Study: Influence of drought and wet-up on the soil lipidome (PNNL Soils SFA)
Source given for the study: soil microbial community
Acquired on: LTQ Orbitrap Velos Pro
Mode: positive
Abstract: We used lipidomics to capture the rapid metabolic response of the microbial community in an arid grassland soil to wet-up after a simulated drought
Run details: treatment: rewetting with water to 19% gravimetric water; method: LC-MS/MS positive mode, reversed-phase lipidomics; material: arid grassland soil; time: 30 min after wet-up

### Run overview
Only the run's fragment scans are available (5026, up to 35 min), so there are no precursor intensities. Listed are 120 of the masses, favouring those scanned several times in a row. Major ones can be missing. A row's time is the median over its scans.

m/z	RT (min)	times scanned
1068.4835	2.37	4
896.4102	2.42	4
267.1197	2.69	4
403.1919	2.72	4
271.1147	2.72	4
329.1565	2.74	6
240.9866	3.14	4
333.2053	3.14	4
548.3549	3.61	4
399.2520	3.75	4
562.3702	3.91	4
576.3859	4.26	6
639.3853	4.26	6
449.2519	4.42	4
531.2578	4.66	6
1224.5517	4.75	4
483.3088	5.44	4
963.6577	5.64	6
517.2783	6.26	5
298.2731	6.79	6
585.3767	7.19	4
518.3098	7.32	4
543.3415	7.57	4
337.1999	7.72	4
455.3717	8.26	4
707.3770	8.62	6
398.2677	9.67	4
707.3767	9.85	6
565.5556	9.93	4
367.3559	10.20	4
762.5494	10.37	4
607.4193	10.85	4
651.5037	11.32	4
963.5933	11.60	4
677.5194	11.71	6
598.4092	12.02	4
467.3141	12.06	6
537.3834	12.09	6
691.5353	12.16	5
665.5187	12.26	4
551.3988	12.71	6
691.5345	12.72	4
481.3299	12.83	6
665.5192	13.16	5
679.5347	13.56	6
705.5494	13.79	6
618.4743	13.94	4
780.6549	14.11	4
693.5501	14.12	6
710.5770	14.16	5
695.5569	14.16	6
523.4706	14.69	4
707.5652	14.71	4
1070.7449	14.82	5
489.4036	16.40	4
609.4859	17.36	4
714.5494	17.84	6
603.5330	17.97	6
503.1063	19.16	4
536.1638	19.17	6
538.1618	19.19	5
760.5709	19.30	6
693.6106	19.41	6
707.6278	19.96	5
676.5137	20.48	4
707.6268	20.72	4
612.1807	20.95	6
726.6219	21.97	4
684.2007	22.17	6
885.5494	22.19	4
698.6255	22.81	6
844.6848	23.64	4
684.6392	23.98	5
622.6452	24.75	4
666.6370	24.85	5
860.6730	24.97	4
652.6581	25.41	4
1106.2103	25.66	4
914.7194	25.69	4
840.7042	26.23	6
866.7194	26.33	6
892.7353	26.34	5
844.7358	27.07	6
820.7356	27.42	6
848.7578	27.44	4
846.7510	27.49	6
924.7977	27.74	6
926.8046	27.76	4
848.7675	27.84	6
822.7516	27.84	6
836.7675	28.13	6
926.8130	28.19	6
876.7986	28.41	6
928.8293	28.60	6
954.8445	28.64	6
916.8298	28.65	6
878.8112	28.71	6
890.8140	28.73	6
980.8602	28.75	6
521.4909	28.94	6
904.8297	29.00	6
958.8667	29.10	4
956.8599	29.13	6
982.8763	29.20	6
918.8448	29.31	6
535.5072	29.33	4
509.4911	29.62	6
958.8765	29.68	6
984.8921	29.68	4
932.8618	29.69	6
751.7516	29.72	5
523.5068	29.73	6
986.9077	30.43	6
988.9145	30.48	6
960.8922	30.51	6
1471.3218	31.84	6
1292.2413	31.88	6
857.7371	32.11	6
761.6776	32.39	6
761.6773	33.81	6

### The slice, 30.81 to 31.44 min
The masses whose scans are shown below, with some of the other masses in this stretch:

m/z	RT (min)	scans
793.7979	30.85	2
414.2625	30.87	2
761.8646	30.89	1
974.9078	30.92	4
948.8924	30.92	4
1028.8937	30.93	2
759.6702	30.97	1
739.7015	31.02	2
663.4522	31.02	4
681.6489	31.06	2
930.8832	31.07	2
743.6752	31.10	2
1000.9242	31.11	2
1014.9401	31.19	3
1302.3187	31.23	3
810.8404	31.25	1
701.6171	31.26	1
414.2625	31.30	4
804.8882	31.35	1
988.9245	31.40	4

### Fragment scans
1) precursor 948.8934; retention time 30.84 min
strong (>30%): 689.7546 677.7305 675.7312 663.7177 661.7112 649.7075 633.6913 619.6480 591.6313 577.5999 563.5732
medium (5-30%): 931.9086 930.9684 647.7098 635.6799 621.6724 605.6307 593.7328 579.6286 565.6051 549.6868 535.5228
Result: The ion is C60H118NO6+.

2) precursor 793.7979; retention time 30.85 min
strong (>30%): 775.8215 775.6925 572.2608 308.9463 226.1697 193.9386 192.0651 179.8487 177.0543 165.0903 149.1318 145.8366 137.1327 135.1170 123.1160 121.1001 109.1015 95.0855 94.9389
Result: Ion formula probably C52H105O4+. A better scan would help confirm this.

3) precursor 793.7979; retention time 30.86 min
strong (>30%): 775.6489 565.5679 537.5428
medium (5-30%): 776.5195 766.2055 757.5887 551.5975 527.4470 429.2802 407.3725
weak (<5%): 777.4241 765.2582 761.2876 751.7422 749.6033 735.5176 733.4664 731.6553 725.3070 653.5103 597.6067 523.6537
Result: Ion formula probably C52H105O4+. A better scan would help confirm this.

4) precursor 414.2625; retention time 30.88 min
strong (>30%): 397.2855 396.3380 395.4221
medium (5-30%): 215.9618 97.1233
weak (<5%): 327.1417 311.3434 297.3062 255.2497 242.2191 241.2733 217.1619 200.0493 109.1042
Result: The ion is C25H36NO4+. A better scan would help confirm this. Some main peaks are unassigned, so the spectrum may be mixed.

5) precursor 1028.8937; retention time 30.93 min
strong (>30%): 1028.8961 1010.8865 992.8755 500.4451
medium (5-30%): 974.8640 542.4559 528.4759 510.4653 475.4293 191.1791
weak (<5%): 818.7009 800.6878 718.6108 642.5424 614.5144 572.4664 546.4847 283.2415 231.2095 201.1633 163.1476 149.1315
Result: Losses from the precursor: H2O to 1010.8865, 2 H2O to 992.8755, 3 H2O to 974.8640. Formula: undetermined. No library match.

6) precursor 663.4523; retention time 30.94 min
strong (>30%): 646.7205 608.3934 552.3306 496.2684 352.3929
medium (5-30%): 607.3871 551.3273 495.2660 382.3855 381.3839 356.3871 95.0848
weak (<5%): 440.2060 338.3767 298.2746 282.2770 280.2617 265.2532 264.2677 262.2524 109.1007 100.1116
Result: The ion is C42H64O4P+. Some main peaks are unassigned, so the spectrum may be mixed.

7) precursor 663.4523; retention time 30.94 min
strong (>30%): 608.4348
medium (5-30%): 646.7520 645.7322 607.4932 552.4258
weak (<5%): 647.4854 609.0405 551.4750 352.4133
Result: [M+H]+ of C42H63O4P, probably Tris(2,4-di-tert-butylphenyl)phosphate, CC(C)(C)c1ccc(OP(=O)(Oc2ccc(C(C)(C)C)cc2C(C)(C)C)Oc2ccc(C(C)(C)C)cc2C(C)(C)C)c(C(C)(C)C)c1. Likely class: Organic phosphoric acids and derivatives. A better scan would help confirm this.
Annotated peaks:
- m/z 608.4348 C39H61O3P+•
Candidates for C42H63O4P [M+H]+, with the chance of each:
- Tris(2,4-di-tert-butylphenyl)phosphate, CC(C)(C)c1ccc(OP(=O)(Oc2ccc(C(C)(C)C)cc2C(C)(C)C)Oc2ccc(C(C)(C)C)cc2C(C)(C)C)c(C(C)(C)C)c1: 77%
- other: 23%

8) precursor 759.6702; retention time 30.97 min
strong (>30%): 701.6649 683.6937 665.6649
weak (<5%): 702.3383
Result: Candidate ion formulas, none certain: C44H92N2O5P+, score 0.11. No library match.

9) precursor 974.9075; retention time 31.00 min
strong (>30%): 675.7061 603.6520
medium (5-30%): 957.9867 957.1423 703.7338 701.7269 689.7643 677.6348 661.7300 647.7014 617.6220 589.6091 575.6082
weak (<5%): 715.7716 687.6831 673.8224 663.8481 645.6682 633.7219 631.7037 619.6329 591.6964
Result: Ion formula probably C62H120NO6+.

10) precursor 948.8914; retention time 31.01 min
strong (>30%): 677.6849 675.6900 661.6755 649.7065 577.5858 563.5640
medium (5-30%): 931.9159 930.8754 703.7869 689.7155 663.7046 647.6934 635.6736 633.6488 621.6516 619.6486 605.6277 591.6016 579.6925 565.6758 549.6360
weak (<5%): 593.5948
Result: The ion is C60H118NO6+.

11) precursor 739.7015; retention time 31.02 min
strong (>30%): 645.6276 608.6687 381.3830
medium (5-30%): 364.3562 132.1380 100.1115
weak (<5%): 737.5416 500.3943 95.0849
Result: Low-mass fragments fit 132.1380 C7H18NO+, 100.1115 C6H14N+. Candidate ion formulas, none certain: C49H91N2O2+, score 0.16. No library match.

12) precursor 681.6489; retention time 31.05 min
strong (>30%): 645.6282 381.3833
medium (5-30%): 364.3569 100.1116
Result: [M+H]+ of C42H84N2O4; a weak lead is CCCCCCC(O)CCCCCCCCCCC(=O)NCCCCCCNC(=O)CCCCCCCCCCC(O)CCCCCC or something close to it. Likely class: Fatty Acyls.
Annotated peaks:
- m/z 100.1116 C6H14N+
- m/z 364.3569 C24H46NO+
- m/z 381.3833 C24H49N2O+
- m/z 645.6282 C42H81N2O2+ (loss of 2 H2O)

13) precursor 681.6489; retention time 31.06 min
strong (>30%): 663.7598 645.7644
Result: The ion is C42H85N2O4+. A better scan would help confirm this. Some main peaks are unassigned, so the spectrum may be mixed.

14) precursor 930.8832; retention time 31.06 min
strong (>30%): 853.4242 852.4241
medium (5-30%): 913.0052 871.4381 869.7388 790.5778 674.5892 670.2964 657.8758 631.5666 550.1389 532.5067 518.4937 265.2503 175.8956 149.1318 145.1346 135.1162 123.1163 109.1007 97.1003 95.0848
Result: Ion formula probably C60H116NO5+. A better scan would help confirm this.

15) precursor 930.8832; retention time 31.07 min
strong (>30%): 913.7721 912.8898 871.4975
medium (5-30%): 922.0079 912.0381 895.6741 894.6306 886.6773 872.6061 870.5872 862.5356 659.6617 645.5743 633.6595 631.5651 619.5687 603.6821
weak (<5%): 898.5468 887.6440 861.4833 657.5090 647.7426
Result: Ion formula probably C60H116NO5+. A better scan would help confirm this.

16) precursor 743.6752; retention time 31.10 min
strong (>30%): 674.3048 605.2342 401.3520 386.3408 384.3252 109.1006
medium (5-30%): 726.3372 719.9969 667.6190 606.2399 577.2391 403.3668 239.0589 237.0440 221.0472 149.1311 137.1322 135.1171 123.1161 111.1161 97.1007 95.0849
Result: Ion formula probably C49H88N2NaO+. A better scan would help confirm this.
Annotated peaks:
- m/z 95.0849 C7H11+
- m/z 97.1007 C7H13+
- m/z 109.1006 C8H13+
- m/z 111.1161 C8H15+
- m/z 123.1161 C9H15+
- m/z 135.1171 C10H15+
- m/z 137.1322 C10H17+
- m/z 149.1311 C11H17+
- m/z 384.3252 C26H42NO+
- m/z 386.3408 C26H44NO+
- m/z 401.3520 C26H45N2O+
- m/z 403.3668 C26H47N2O+

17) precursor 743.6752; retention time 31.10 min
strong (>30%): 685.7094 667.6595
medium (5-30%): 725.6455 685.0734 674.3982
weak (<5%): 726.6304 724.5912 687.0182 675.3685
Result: The ion is C49H88N2NaO+. A better scan would help confirm this.

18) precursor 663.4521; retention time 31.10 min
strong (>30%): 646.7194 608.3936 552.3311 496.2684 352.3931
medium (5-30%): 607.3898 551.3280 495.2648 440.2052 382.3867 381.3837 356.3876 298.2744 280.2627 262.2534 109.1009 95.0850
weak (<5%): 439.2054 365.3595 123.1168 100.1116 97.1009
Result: The ion is C42H64O4P+.

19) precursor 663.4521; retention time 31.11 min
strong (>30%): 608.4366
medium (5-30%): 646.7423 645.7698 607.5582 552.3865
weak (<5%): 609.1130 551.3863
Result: [M+H]+ of C42H63O4P, probably Tris(2,4-di-tert-butylphenyl)phosphate, CC(C)(C)c1ccc(OP(=O)(Oc2ccc(C(C)(C)C)cc2C(C)(C)C)Oc2ccc(C(C)(C)C)cc2C(C)(C)C)c(C(C)(C)C)c1. Likely class: Organic phosphoric acids and derivatives. A better scan would help confirm this.
Annotated peaks:
- m/z 608.4366 C39H61O3P+•
Candidates for C42H63O4P [M+H]+, with the chance of each:
- Tris(2,4-di-tert-butylphenyl)phosphate, CC(C)(C)c1ccc(OP(=O)(Oc2ccc(C(C)(C)C)cc2C(C)(C)C)Oc2ccc(C(C)(C)C)cc2C(C)(C)C)c(C(C)(C)C)c1: 77%
- other: 23%

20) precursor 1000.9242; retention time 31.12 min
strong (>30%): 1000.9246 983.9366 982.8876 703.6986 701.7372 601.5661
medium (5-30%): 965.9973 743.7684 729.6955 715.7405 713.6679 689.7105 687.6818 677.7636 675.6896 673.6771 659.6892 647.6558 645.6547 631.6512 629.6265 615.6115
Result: Ion formula probably C64H122NO6+.

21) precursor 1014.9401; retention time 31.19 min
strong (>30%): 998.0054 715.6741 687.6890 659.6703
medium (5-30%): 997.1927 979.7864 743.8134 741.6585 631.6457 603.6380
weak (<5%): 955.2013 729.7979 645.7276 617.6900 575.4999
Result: Ion formula probably C65H124NO6+.

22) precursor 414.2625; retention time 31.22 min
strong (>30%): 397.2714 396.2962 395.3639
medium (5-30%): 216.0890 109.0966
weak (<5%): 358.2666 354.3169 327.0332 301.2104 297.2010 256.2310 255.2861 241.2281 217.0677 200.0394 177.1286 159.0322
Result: The ion is C25H36NO4+. A better scan would help confirm this. Some main peaks are unassigned, so the spectrum may be mixed.

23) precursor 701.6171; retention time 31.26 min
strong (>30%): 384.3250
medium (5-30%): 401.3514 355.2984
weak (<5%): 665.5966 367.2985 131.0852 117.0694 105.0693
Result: [M+H]+ of C44H80N2O4; a weak lead is CCCCCCC(O)CCCCCCCCCCC(=O)NCc1cccc(CNC(=O)CCCCCCCCCCC(O)CCCCCC)c1 or something close to it. Likely class: Fatty Acyls.
Annotated peaks:
- m/z 355.2984 C25H39O+
- m/z 384.3250 C26H42NO+
- m/z 401.3514 C26H45N2O+

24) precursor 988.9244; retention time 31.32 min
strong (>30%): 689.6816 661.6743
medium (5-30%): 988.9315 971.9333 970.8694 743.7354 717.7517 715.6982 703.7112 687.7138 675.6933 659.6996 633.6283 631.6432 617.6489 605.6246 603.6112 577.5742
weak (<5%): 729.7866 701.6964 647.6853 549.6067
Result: Ion formula probably C63H122NO6+.

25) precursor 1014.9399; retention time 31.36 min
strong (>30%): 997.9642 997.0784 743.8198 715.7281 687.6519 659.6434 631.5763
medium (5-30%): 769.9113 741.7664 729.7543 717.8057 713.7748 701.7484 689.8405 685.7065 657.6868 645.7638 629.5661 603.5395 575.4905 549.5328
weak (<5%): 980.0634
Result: Ion formula probably C65H124NO6+.

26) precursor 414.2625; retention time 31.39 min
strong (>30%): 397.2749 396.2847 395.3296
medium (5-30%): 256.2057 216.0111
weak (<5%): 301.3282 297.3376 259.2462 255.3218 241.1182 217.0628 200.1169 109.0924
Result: The ion is C25H36NO4+. A better scan would help confirm this. Some main peaks are unassigned, so the spectrum may be mixed.

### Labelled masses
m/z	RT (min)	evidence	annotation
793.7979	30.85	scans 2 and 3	tentatively C52H105O4+
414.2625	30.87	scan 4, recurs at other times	probably C25H36NO4+ (the spectrum may be mixed) (perhaps background, or a peak's tail)
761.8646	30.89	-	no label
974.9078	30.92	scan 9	tentatively C62H120NO6+
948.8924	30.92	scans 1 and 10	probably C60H118NO6+
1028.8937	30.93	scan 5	no label
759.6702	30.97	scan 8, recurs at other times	no label (perhaps background, or a peak's tail)
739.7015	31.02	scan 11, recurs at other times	no label (perhaps background, or a peak's tail)
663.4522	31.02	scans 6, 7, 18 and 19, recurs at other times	likely Tris(2,4-di-tert-butylphenyl)phosphate, C42H63O4P [M+H]+, usually a lab contaminant (perhaps background, or a peak's tail)
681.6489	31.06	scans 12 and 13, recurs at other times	tentatively CCCCCCC(O)CCCCCCCCCCC(=O)NCCCCCCNC(=O)CCCCCCCCCCC(O)CCCCCC or an isomer, C42H84N2O4 [M+H]+, usually a lab contaminant (perhaps background, or a peak's tail)
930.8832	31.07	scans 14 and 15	tentatively C60H116NO5+
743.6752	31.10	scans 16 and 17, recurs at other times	tentatively C49H88N2NaO+ (perhaps background, or a peak's tail)
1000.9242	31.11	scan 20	tentatively C64H122NO6+
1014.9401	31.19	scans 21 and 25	tentatively C65H124NO6+
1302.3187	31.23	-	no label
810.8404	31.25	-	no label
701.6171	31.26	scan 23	tentatively CCCCCCC(O)CCCCCCCCCCC(=O)NCc1cccc(CNC(=O)CCCCCCCCCCC(O)CCCCCC)c1 or an isomer, C44H80N2O4 [M+H]+, usually a lab contaminant
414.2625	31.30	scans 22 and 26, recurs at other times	probably C25H36NO4+ (the spectrum may be mixed) (perhaps background, or a peak's tail)
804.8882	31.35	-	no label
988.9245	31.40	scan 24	tentatively C63H122NO6+